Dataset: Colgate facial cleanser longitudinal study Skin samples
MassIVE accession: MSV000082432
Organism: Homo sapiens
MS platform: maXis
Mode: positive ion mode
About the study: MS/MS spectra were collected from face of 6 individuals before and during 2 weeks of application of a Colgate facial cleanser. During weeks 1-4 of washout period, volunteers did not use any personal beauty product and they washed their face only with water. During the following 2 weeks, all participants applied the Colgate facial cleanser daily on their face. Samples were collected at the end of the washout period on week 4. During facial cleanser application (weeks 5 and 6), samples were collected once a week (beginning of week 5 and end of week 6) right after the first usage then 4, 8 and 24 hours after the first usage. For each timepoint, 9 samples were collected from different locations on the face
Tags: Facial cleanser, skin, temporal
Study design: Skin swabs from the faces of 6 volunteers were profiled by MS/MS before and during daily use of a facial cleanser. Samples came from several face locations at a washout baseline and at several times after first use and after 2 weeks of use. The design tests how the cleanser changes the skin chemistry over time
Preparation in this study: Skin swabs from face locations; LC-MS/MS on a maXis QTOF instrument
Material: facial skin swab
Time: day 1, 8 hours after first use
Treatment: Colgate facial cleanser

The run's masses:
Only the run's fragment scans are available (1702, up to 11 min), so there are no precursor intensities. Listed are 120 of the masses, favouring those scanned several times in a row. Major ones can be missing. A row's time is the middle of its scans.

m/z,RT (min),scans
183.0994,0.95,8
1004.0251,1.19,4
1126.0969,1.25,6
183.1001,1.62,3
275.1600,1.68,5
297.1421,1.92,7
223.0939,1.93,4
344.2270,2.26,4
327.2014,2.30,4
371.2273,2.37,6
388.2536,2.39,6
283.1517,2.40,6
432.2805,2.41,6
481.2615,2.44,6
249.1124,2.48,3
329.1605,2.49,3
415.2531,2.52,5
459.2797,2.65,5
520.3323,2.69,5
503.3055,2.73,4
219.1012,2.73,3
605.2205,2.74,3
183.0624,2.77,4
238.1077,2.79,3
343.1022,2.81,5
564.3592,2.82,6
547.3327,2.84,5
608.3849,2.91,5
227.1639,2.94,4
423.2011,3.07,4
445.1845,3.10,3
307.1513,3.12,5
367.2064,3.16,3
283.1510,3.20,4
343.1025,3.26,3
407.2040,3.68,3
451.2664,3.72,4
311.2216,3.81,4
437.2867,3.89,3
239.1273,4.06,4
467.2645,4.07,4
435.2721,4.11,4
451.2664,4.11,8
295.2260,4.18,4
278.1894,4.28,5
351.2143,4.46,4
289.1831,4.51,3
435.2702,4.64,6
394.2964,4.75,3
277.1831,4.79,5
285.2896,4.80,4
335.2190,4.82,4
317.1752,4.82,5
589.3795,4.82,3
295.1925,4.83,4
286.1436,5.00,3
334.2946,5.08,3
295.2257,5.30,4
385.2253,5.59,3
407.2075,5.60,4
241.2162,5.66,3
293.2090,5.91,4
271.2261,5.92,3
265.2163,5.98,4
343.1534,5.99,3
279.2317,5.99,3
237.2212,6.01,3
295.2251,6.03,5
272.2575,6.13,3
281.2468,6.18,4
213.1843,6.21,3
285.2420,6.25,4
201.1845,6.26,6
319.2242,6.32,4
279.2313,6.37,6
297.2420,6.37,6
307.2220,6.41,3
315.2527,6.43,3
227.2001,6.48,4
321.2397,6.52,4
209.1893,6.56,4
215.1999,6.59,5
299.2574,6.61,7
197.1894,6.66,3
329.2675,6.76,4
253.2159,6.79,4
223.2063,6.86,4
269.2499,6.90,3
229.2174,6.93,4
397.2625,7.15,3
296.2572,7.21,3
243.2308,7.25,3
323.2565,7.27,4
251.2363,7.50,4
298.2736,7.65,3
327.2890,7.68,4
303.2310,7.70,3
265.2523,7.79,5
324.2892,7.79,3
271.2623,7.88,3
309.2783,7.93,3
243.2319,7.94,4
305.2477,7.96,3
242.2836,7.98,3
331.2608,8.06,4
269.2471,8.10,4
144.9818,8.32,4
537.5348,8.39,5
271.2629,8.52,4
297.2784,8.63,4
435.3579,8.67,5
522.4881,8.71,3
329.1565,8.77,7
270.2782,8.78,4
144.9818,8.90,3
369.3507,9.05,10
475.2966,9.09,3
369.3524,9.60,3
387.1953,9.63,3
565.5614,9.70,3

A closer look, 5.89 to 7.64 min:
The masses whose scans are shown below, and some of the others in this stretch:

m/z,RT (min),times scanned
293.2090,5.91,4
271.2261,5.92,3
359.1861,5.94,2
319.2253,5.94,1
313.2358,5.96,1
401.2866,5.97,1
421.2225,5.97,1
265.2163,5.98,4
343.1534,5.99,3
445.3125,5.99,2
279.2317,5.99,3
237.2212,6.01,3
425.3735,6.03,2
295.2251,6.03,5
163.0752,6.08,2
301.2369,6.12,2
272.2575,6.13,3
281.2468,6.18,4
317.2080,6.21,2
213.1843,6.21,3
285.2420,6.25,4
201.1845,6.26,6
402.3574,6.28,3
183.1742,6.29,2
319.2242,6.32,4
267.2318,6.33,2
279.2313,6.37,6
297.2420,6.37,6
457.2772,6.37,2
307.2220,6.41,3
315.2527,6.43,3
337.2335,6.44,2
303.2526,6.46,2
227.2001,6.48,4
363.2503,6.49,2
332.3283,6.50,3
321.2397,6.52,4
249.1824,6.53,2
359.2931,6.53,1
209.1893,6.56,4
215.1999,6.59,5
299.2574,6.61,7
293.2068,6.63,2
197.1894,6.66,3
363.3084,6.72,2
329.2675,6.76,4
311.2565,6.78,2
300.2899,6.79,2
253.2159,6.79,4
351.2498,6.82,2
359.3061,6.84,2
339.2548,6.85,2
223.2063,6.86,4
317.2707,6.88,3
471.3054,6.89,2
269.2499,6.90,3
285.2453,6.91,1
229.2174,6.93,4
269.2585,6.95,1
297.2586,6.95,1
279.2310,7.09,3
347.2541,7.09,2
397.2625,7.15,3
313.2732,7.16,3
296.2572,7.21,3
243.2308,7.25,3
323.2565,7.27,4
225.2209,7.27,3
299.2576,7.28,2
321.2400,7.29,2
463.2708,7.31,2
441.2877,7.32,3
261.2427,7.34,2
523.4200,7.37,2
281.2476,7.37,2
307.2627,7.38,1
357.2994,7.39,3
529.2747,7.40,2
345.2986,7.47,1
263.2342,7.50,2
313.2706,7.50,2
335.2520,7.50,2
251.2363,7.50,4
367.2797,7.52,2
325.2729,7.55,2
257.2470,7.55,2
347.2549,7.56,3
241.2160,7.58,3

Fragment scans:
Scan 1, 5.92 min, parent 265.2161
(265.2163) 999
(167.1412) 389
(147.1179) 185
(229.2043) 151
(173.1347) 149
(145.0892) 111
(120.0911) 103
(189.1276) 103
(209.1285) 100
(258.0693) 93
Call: Tentative composition C17H29O2+.

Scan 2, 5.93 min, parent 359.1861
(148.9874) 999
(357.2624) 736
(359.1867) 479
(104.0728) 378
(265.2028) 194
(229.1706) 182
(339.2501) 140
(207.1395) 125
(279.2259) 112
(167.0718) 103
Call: Tentative composition C16H32NaO5S+. A better scan would help confirm this.

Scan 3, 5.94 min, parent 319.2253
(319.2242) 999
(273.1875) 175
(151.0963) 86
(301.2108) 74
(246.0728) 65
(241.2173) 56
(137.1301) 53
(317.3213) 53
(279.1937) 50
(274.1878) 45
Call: Ion formula C20H31O3+; adduct and structure open. A better scan would help confirm this.

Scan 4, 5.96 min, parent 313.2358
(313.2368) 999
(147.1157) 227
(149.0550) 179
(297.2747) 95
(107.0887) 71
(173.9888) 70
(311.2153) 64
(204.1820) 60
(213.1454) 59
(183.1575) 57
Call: Ion formula C18H33O4+; adduct and structure open. A better scan would help confirm this.

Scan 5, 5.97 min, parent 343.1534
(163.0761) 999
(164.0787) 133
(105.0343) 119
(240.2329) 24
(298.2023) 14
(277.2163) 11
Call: Tentatively Di(propylene glycol) dibenzoate, CC(COCC(C)OC(=O)c1ccccc1)OC(=O)c1ccccc1 (C20H22O5, [M+H]+). Confidence 0.61. Likely class: Benzene and substituted derivatives.
Annotated peaks: 163.0761: C10H11O2+; 105.0343: C7H5O+
Structure candidates for C20H22O5 [M+H]+, most likely first: 61% Di(propylene glycol) dibenzoate, CC(COCC(C)OC(=O)c1ccccc1)OC(=O)c1ccccc1; 11% 2-(2-benzoyloxypropoxy)propyl benzoate, CC(COC(=O)c1ccccc1)OCC(C)OC(=O)c1ccccc1; 10% 3-(3-benzoyloxypropoxy)propyl benzoate, O=C(OCCCOCCCOC(=O)c1ccccc1)c1ccccc1; 9% 2-(1-benzoyloxypropan-2-yloxy)propyl benzoate, CC(COC(=O)c1ccccc1)OC(C)COC(=O)c1ccccc1; 9% something else

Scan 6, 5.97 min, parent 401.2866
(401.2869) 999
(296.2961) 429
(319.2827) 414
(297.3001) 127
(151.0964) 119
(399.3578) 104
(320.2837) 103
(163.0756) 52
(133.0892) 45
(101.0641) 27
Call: Tentative composition C20H42NaO6+. Another ion of the same compound would help confirm this.

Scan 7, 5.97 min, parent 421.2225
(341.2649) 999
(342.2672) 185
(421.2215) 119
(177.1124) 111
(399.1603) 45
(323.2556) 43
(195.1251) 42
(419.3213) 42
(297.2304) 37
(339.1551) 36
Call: Tentative composition C18H38NaO7S+. A better scan would help confirm this. Confidence 0.82.
Annotated peaks: 421.2215: C18H38NaO7S+ (precursor); 341.2649: C18H38NaO4+; 323.2556: C18H36NaO3+; 177.1124: C8H17O4+
Structure candidates for C18H38O7S [M+Na]+, most likely first: 29% 2-[2-(2-dodecoxyethoxy)ethoxy]ethyl hydrogen sulfate, CCCCCCCCCCCCOCCOCCOCCOS(=O)(=O)O; 4% 9,10,18-trihydroxyoctadecan-8-yl hydrogen sulfate, CCCCCCCC(OS(=O)(=O)O)C(O)C(O)CCCCCCCCO; 67% something else

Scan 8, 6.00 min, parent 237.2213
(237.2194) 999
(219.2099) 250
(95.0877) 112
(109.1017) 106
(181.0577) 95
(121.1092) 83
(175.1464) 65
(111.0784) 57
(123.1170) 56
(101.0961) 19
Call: C16H29O+; most likely C16H28O as [M+H]+. No structure assigned. Confidence 0.92.
Annotated peaks: 237.2194: C16H29O+ (precursor); 219.2099: C16H27+; 123.1170: C9H15+; 109.1017: C8H13+; 101.0961: C6H13O+
Structure candidates for C16H28O [M+H]+, most likely first: 17% Isobornyl cyclohexanol, CC1C2CC(CC2C2CCCC(O)C2)C1(C)C; 83% something else

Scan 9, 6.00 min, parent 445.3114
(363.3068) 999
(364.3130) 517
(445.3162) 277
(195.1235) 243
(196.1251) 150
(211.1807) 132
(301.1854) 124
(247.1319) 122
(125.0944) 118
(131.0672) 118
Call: Tentative composition C22H46NaO7+. Another ion of the same compound would help confirm this.

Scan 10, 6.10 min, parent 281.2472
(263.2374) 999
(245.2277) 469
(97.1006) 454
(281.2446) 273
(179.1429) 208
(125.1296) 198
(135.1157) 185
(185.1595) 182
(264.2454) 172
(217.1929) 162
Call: Ion formula C18H33O2+; adduct and structure open. Confidence 1.00.
Annotated peaks: 281.2446: C18H33O2+ (precursor); 263.2374: C18H31O+; 245.2277: C18H29+; 179.1429: C12H19O+; 135.1157: C10H15+; 97.1006: C7H13+

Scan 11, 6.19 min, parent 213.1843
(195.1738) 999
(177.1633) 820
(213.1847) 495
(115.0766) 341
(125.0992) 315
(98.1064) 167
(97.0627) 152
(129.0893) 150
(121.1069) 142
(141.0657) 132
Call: C13H25O2+; most likely C13H24O2 as [M+H]+. No structure assigned. Confidence 0.94. Likely class: Lactones.
Annotated peaks: 213.1847: C13H25O2+ (precursor); 195.1738: C13H23O+; 177.1633: C13H21+; 115.0766: C6H11O2+
Structure candidates for C13H24O2 [M+H]+, most likely first: 12% delta-Tridecalactone, CCCCCCCCC1CCCC(=O)O1; 7% 5-nonyloxolan-2-one, CCCCCCCCCC1CCC(=O)O1; 4% 10-Methyldodecan-4-olide, CCC(C)CCCCCC1CCC(=O)O1; 77% something else

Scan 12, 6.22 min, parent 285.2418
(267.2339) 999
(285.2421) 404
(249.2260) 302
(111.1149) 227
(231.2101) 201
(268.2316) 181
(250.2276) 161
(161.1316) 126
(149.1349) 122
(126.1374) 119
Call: Ion formula C17H33O3+; adduct and structure open. Confidence 0.95.
Annotated peaks: 285.2421: C17H33O3+ (precursor); 267.2339: C17H31O2+; 231.2101: C17H27+

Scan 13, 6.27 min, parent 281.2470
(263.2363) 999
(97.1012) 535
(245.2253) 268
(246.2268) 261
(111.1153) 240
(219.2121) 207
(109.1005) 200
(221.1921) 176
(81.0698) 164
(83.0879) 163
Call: Ion formula C18H33O2+; adduct and structure open. Confidence 1.00.
Annotated peaks: 263.2363: C18H31O+; 245.2253: C18H29+; 219.2121: C16H27+; 109.1005: C8H13+; 97.1012: C7H13+; 81.0698: C6H9+

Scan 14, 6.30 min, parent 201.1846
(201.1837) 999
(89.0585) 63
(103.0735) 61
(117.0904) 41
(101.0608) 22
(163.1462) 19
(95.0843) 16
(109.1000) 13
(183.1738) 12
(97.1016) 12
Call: Ion formula C12H25O2+; adduct and structure open. Confidence 1.00. Likely class: Fatty Acyls.
Annotated peaks: 201.1837: C12H25O2+ (precursor); 183.1738: C12H23O+; 117.0904: C6H13O2+; 109.1000: C8H13+; 101.0608: C5H9O2+; 97.1016: C7H13+; 95.0843: C7H11+

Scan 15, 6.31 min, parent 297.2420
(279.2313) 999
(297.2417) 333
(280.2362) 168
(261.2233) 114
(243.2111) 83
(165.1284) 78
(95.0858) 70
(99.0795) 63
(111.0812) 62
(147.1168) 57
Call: Ion formula C18H33O3+; adduct and structure open. Confidence 1.00.
Annotated peaks: 297.2417: C18H33O3+ (precursor); 279.2313: C18H31O2+; 243.2111: C18H27+; 165.1284: C11H17O+; 147.1168: C11H15+; 111.0812: C7H11O+; 99.0795: C6H11O+; 95.0858: C7H11+

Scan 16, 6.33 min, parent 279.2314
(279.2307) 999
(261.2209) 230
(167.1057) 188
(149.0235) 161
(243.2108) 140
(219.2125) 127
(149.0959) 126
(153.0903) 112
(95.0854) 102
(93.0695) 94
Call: Ion formula C18H31O2+; adduct and structure open. Confidence 1.00. Likely class: Fatty Acyls.
Annotated peaks: 279.2307: C18H31O2+ (precursor); 261.2209: C18H29O+; 243.2108: C18H27+; 167.1057: C10H15O2+; 153.0903: C9H13O2+; 149.0959: C10H13O+; 95.0854: C7H11+; 93.0695: C7H9+

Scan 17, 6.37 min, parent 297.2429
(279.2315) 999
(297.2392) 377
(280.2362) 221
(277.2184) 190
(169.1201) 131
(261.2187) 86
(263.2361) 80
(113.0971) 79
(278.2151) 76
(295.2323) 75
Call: Ion formula C18H33O3+; adduct and structure open. Confidence 0.98.
Annotated peaks: 279.2315: C18H31O2+; 113.0971: C7H13O+

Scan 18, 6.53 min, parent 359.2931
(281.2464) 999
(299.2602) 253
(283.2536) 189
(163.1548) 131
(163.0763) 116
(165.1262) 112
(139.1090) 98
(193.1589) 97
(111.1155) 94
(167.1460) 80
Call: Neutral losses: C6H6 to 281.2464. Tentative formulas, best first: C24H39O2+, score 0.61. If C24H39O2+: assigned ions: 281.2464 C18H33O2+, 193.1589 C13H21O+, 165.1262 C11H17O+, 163.0763 C10H11O2+, 111.1155 C8H15+.

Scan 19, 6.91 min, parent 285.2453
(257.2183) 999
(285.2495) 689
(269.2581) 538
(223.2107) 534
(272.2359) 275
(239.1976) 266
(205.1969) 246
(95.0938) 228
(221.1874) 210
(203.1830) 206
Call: Unknown.

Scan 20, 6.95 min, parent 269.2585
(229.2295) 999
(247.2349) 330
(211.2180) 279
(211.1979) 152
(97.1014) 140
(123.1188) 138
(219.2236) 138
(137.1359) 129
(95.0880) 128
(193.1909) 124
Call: C16H33N2O+; most likely C16H32N2O as [M+H]+. No structure assigned.

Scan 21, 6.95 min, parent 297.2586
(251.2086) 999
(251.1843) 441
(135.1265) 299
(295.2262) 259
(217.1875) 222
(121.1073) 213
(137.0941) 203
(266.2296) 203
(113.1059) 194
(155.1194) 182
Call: Unassigned.

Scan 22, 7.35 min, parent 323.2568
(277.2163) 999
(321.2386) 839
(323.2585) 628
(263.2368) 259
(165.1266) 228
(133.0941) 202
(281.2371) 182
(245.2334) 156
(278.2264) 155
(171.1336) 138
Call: Ion formula C20H35O3+; adduct and structure open.

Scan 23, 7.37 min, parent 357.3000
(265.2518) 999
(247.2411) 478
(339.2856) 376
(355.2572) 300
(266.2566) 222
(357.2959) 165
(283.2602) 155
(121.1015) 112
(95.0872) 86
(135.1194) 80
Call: Ion formula C21H41O4+; adduct and structure open. A better scan would help confirm this. Confidence 0.98.
Annotated peaks: 357.2959: C21H41O4+ (precursor); 265.2518: C18H33O+; 247.2411: C18H31+; 121.1015: C9H13+

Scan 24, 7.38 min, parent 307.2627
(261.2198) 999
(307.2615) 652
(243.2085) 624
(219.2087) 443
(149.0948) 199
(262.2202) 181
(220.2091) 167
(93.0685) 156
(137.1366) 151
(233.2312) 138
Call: Tentatively the lipid FA 18:3 ethyl ester (C20H34O2, [M+H]+). A better scan would help confirm this. Confidence 0.54.
Annotated peaks: 307.2615: C20H35O2+ (precursor); 261.2198: C18H29O+; 243.2085: C18H27+; 149.0948: C10H13O+; 93.0685: C7H9+

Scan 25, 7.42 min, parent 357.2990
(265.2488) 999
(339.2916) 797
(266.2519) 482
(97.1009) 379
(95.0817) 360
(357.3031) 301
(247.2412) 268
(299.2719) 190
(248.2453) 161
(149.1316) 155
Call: C21H41O4+; most likely C21H40O4 as [M+H]+. No structure assigned. Much of the strong signal is not assigned to this ion.

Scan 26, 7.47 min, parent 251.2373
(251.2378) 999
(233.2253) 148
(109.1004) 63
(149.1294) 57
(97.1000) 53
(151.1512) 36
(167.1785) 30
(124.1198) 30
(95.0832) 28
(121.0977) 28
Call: Ion formula C17H31O+; adduct and structure open.

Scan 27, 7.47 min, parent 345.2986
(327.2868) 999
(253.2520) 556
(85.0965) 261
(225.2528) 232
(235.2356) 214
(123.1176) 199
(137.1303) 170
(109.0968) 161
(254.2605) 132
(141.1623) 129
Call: Tentatively the lipid MG 17:0 (C20H40O4, [M+H]+). Confidence 0.58.
Annotated peaks: 327.2868: C20H39O3+; 253.2520: C17H33O+; 123.1176: C9H15+

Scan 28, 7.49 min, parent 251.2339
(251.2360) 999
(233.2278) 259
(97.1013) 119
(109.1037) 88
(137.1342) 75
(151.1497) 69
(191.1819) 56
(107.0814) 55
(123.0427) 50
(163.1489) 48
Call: No annotation.

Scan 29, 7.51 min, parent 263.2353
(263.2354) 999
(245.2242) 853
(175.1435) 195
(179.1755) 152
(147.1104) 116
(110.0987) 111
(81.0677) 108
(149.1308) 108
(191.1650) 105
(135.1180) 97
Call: Ion formula C18H31O+; adduct and structure open.

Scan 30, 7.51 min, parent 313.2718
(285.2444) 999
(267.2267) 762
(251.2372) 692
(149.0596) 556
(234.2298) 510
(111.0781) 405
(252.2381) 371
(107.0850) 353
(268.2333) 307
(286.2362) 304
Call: Tentative composition C19H37O3+. A better scan would help confirm this. Much of the strong signal is not assigned to this ion.

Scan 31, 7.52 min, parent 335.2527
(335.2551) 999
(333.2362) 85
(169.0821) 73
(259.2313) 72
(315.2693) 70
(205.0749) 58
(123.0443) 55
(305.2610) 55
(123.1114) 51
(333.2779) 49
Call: Tentative composition C19H36NaO3+. Another ion of the same compound would help confirm this.

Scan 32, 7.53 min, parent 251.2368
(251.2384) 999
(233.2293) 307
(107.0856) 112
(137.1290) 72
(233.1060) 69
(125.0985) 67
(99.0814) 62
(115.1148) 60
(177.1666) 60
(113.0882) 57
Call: Ion formula C17H31O+; adduct and structure open.

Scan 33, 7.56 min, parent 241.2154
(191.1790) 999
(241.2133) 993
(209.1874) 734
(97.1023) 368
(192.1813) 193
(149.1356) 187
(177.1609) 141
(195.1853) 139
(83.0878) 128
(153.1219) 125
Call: Fragments with one fitting formula: 97.1023 C7H13+.

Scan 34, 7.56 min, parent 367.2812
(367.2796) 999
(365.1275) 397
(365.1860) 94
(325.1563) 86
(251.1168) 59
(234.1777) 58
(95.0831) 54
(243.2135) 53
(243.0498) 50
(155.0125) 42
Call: Elutes with scan 27, and together they fit one molecule, C20H40O4, as [M+H]+ there and [M+Na]+ here. So this ion is probably C20H40NaO4+.

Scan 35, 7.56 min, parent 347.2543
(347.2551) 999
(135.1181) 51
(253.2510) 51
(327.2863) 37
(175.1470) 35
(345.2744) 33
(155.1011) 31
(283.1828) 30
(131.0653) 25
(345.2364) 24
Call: Tentative composition C20H36NaO3+. Another ion of the same compound would help confirm this.

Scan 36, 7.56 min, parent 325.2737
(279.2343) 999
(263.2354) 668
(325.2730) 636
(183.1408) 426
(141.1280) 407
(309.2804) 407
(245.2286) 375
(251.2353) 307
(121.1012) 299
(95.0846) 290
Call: Tentative composition C20H37O3+.

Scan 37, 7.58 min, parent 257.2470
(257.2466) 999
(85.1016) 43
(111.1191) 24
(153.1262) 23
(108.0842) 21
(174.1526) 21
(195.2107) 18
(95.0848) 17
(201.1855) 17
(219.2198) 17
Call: Ion formula C16H33O2+; adduct and structure open.

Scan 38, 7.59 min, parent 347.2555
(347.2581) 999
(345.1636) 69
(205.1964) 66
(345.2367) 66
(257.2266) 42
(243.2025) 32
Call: Tentative composition C20H36NaO3+. Another ion of the same compound would help confirm this.

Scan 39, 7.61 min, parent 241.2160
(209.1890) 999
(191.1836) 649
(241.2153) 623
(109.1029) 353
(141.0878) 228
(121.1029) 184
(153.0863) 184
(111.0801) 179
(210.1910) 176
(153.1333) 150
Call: Tentatively the lipid FA 14:1 methyl ester (C15H28O2, [M+H]+). Much of the strong signal is not assigned to this ion.

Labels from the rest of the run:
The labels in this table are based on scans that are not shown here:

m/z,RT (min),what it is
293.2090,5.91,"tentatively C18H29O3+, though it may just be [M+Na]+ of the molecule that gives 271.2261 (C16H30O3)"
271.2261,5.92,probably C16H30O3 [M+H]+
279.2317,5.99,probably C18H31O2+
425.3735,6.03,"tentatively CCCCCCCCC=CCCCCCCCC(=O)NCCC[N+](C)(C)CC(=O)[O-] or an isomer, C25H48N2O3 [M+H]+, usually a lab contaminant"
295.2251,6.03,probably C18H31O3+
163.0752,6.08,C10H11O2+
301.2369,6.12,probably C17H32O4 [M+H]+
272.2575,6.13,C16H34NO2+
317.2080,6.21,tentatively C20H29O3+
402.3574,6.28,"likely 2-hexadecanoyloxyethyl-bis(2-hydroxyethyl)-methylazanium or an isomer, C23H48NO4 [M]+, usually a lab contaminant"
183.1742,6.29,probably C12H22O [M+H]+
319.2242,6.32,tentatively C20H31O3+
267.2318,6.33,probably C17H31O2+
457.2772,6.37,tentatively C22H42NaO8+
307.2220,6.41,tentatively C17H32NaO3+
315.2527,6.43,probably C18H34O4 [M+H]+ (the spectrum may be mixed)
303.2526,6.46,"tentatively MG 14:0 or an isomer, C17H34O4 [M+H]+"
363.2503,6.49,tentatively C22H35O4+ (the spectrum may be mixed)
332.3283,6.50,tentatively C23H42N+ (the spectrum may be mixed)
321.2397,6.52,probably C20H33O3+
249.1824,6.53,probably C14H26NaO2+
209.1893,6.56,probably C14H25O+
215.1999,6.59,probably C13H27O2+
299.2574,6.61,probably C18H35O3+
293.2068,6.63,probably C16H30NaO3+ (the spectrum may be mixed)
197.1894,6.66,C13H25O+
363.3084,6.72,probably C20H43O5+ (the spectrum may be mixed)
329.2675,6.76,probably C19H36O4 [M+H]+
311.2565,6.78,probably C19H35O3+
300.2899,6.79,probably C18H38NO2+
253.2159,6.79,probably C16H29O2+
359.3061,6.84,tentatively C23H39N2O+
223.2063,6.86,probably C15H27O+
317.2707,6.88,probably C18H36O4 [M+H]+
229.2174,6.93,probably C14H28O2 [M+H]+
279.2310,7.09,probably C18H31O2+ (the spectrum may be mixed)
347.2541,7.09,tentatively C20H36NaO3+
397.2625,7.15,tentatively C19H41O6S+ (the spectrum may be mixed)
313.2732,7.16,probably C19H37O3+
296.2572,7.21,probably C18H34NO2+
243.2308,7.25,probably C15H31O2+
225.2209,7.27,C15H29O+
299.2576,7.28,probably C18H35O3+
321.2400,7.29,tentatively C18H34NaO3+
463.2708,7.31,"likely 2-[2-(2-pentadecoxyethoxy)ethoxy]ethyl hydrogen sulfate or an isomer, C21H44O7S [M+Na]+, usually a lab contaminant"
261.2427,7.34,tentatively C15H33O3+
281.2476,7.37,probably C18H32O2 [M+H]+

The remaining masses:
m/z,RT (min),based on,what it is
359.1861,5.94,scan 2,tentatively C16H32NaO5S+
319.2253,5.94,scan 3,probably C20H31O3+
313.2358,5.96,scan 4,probably C18H33O4+
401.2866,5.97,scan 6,tentatively C20H42NaO6+
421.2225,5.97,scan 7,tentatively C18H38NaO7S+
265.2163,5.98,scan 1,tentatively C17H29O2+
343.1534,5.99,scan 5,"tentatively Di(propylene glycol) dibenzoate, C20H22O5 [M+H]+, usually a lab contaminant"
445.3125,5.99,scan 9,tentatively C22H46NaO7+
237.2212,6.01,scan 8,probably C16H28O [M+H]+
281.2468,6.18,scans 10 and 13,C18H33O2+
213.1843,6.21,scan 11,probably C13H24O2 [M+H]+
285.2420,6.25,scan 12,C17H33O3+
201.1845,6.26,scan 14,C12H25O2+
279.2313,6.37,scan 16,C18H31O2+
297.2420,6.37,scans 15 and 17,C18H33O3+
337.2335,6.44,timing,probably [M+Na]+ of the molecule that gives 315.2527 (C18H34O4)
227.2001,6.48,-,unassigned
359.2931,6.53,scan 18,unassigned
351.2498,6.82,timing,probably [M+Na]+ of the molecule that gives 329.2675 (C19H36O4)
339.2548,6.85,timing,probably [M+Na]+ of the molecule that gives 317.2707 (C18H36O4)
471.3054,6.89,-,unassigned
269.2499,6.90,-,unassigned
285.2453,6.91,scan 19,unassigned
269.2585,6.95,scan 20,probably C16H32N2O [M+H]+
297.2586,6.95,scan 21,unassigned
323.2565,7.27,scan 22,probably C20H35O3+
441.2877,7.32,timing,"probably [M+H]+ of the molecule that gives 463.2708 (C21H44O7S), usually a lab contaminant"
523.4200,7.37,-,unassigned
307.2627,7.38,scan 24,"tentatively FA 18:3 ethyl ester, C20H34O2 [M+H]+"
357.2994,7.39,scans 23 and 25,probably C21H40O4 [M+H]+ (the spectrum may be mixed)
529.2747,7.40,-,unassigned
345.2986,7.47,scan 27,"tentatively MG 17:0, C20H40O4 [M+H]+"
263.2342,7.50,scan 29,probably C18H31O+
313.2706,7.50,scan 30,tentatively C19H37O3+ (the spectrum may be mixed)
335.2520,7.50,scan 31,tentatively C19H36NaO3+
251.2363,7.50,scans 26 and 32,probably C17H31O+
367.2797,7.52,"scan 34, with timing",probably [M+Na]+ of the molecule that gives 345.2986 (tentatively MG 17:0)
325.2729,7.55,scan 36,tentatively C20H37O3+
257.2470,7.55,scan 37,probably C16H33O2+
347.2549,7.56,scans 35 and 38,tentatively C20H36NaO3+
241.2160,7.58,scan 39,"tentatively FA 14:1 methyl ester, C15H28O2 [M+H]+ (the spectrum may be mixed)"

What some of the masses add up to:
- At 6.43 min, 2 masses probably come from one molecule, C18H34O4: 315.2527 [M+H]+ and 337.2335 [M+Na]+.
- At 6.76 min, 2 masses probably come from one molecule, C19H36O4: 329.2675 [M+H]+ and 351.2498 [M+Na]+.
- At 6.88 min, 2 masses probably come from one molecule, C18H36O4: 317.2707 [M+H]+ and 339.2548 [M+Na]+.
- At 7.31 min, 2 masses probably come from one molecule, likely 2-[2-(2-pentadecoxyethoxy)ethoxy]ethyl hydrogen sulfate or an isomer (C21H44O7S), usually a lab contaminant: 463.2708 [M+Na]+ and 441.2877 [M+H]+.
- At 7.47 min, 2 masses probably come from one molecule, tentatively MG 17:0 (C20H40O4): 345.2986 [M+H]+ and 367.2797 [M+Na]+.